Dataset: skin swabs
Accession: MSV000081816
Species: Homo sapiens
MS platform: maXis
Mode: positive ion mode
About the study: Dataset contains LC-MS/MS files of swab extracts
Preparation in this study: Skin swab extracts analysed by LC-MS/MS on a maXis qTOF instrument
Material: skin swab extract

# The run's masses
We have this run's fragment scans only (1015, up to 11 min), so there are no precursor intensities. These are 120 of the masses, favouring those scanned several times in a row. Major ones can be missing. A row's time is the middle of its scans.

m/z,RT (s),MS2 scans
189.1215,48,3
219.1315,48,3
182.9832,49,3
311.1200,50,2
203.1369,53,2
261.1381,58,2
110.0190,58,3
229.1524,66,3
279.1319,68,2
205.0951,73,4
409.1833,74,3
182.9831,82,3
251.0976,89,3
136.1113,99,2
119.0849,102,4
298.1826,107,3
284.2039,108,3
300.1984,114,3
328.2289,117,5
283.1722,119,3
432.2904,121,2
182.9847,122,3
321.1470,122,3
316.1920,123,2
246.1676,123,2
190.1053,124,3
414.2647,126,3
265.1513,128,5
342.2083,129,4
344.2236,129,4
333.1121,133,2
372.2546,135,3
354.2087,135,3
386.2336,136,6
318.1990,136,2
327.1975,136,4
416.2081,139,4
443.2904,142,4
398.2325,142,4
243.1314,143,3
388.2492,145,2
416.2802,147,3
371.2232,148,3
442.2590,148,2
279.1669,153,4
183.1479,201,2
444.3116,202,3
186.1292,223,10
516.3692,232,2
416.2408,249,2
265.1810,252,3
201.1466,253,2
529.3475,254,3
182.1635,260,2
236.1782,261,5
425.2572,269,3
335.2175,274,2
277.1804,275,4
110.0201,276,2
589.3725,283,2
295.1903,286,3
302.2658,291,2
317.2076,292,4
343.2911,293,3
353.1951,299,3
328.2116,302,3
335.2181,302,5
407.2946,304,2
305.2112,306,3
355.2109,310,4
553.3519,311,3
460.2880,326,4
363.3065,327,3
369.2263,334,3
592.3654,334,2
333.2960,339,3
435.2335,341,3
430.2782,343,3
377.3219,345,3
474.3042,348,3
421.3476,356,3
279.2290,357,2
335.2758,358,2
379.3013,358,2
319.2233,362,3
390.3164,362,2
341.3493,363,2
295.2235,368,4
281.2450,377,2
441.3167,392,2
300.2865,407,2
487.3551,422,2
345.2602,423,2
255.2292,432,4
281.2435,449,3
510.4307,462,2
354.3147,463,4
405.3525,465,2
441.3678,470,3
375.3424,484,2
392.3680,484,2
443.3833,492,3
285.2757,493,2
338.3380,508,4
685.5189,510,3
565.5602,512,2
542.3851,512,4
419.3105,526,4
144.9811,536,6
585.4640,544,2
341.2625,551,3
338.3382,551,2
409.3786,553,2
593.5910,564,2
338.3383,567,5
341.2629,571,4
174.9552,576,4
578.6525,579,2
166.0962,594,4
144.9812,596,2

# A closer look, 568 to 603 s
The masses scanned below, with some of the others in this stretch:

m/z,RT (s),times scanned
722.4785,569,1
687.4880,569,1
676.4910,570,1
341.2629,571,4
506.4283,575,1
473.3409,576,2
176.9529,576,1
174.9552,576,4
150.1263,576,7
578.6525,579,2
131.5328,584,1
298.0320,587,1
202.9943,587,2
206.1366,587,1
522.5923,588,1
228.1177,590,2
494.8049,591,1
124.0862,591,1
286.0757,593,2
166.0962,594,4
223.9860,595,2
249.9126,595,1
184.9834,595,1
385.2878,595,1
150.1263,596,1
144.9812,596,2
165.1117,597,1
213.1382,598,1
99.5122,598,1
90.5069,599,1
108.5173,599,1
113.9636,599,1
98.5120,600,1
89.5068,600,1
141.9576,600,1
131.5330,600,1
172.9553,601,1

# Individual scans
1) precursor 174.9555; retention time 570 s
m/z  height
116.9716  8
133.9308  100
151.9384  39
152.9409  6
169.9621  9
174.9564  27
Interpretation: Reads as inorganic or metal-containing ion. A better scan would help confirm this. Estimated probability 0.72.

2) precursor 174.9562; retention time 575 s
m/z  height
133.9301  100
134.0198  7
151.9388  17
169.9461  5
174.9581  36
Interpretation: Probably not a sample metabolite as such: iron adduct ion, FeC3H5NO4+. Estimated probability 0.69.

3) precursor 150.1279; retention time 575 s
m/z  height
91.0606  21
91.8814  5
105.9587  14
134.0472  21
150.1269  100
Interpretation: Ion formula C10H16N+; adduct and structure open. A better scan would help confirm this.

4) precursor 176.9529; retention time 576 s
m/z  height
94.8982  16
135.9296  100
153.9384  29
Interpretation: Reads as inorganic or metal-containing ion. Estimated probability 0.80.

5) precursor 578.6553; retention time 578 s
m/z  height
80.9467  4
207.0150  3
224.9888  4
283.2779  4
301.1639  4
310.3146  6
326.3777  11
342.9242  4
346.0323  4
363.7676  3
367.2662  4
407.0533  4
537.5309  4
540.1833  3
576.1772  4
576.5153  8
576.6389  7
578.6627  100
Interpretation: Tentative composition C40H84N+. A better scan would help confirm this.

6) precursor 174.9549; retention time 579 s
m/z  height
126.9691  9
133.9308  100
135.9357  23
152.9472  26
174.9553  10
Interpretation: Reads as inorganic or metal-containing ion. A better scan would help confirm this. Estimated probability 0.78.

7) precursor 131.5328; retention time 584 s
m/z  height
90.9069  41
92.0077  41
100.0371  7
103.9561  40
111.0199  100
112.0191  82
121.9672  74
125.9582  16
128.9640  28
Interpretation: Reads as inorganic or metal-containing ion. A better scan would help confirm this. Estimated probability 0.73.

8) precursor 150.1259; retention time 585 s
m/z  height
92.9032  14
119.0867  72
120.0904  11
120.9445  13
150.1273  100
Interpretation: Ion formula C10H16N+; adduct and structure open. Estimated probability 0.92. Class: Benzene and substituted derivatives. A better scan would help confirm this.
Annotated peaks: 119.0867: C9H11+ (loss of CH5N) | 150.1273: C10H16N+ precursor

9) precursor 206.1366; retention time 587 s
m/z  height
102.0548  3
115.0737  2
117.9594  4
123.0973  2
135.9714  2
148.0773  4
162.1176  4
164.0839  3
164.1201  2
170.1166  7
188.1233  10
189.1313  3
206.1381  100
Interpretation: Ion formula C9H20NO4+; adduct and structure open. A better scan would help confirm this.

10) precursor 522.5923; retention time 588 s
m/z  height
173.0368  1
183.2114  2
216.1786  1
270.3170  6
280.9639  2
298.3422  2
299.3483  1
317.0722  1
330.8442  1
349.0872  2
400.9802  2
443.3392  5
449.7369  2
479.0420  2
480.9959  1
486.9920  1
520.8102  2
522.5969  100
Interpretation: Tentative composition C36H76N+. The call may need more than this one scan.

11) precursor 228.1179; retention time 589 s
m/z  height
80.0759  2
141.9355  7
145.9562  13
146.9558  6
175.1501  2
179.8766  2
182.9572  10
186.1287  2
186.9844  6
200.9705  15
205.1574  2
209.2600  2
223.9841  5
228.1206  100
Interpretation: Tentative composition C9H19NNaO4+. Another ion of the same compound would help confirm this.

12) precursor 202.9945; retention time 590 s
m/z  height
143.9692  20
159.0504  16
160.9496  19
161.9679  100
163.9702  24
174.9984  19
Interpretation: Losses from the precursor: CO to 174.9984. Candidate ion formulas, none certain: C6H7N2O2S2+, score 0.58; C5H3N2O7+, score 0.08. If right, neutral C6H6N2O2S2, [M+H]+. Assuming C6H7N2O2S2+: fragment formulas: 174.9984 C5H7N2OS2+, 161.9679 C4H4NO2S2+.

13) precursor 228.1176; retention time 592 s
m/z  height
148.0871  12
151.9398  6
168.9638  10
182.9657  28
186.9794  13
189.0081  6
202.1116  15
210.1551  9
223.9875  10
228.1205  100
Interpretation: Ion formula C9H19NNaO4+; adduct and structure open. Another ion of the same compound would help confirm this.

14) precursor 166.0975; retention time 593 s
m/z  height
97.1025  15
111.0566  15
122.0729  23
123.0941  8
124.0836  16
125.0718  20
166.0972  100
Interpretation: Ion formula C8H12N3O+; adduct and structure open. A better scan would help confirm this.

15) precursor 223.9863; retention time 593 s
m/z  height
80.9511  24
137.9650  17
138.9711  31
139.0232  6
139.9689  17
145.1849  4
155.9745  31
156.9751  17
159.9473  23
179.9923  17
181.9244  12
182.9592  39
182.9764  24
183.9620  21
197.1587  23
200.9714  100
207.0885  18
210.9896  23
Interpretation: Reads as inorganic or metal-containing ion. A better scan would help confirm this. Estimated probability 0.67.

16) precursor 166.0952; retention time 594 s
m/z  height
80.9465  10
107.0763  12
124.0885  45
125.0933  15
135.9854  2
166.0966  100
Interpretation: Tentative composition C8H12N3O+. A better scan would help confirm this.

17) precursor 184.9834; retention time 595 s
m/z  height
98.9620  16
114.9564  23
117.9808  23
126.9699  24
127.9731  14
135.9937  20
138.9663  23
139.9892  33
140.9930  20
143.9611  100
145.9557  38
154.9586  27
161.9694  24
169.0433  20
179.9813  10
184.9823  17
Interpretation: Reads as inorganic or metal-containing ion. A better scan would help confirm this. Estimated probability 0.73.

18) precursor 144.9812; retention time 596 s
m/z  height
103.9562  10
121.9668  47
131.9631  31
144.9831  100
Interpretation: Reads as inorganic or metal-containing ion. Estimated probability 0.80.

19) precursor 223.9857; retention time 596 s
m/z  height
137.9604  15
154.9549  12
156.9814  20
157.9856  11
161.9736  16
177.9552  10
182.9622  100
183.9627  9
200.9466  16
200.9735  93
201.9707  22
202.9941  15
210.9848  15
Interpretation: Reads as inorganic or metal-containing ion. A better scan would help confirm this. Estimated probability 0.51.

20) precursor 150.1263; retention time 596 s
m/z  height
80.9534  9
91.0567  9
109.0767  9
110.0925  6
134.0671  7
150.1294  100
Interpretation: Tentative composition C10H16N+. A better scan would help confirm this.

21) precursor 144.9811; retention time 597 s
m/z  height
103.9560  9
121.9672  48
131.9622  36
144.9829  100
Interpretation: Reads as inorganic or metal-containing ion. Estimated probability 0.80.

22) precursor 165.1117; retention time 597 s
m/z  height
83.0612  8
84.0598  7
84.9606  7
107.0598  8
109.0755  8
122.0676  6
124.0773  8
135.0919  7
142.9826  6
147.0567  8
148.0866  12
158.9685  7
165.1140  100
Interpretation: Tentative composition C8H13N4+. A better scan would help confirm this.

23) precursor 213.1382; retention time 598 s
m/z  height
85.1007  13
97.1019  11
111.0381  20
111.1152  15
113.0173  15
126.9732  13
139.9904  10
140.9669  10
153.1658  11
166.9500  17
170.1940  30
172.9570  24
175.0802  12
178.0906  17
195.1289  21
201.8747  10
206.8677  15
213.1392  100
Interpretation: Losses from the precursor: H2O to 195.1289. Low-mass fragments fit 111.1152 C8H15+, 97.1019 C7H13+, 85.1007 C6H13+.

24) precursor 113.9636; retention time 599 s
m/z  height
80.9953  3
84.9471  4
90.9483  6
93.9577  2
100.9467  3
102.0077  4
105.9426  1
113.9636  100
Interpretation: Reads as inorganic or metal-containing ion. A better scan would help confirm this. Estimated probability 0.73.

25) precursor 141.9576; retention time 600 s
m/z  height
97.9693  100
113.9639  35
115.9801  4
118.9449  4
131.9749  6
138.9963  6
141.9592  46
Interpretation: Reads as inorganic or metal-containing ion. Estimated probability 0.80.

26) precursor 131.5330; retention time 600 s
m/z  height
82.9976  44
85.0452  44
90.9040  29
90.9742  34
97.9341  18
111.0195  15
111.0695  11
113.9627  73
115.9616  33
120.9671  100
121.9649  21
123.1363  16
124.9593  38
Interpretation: Reads as inorganic or metal-containing ion. A better scan would help confirm this. Estimated probability 0.54.

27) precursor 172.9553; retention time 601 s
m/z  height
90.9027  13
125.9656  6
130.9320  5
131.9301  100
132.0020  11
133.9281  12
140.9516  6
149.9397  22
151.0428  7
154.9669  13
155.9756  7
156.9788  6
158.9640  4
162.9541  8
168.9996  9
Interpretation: Reads as inorganic or metal-containing ion. Estimated probability 0.80.

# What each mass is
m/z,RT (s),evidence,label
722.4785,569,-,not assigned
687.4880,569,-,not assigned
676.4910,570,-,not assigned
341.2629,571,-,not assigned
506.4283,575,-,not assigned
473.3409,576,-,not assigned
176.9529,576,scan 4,probably an inorganic or metal-containing ion
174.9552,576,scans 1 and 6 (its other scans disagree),probably an inorganic or metal-containing ion
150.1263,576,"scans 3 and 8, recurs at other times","probably C10H16N+ (perhaps background, or a peak's tail)"
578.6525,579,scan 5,tentatively C40H84N+
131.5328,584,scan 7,probably an inorganic or metal-containing ion
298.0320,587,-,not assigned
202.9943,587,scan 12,not assigned
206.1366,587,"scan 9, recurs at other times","probably C9H20NO4+ (perhaps background, or a peak's tail)"
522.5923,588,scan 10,tentatively C36H76N+
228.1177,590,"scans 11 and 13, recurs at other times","tentatively C9H19NNaO4+ (perhaps background, or a peak's tail)"
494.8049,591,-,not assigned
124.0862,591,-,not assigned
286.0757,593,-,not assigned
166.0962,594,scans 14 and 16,probably C8H12N3O+
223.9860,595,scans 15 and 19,probably an inorganic or metal-containing ion
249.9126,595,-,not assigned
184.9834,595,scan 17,probably an inorganic or metal-containing ion
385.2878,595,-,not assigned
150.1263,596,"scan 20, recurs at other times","tentatively C10H16N+ (perhaps background, or a peak's tail)"
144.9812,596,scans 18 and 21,probably an inorganic or metal-containing ion
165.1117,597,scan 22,tentatively C8H13N4+
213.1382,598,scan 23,not assigned
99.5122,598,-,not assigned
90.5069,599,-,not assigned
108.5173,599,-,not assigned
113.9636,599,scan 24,probably an inorganic or metal-containing ion
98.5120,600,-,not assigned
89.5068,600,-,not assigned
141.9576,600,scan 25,probably an inorganic or metal-containing ion
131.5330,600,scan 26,probably an inorganic or metal-containing ion
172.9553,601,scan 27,probably an inorganic or metal-containing ion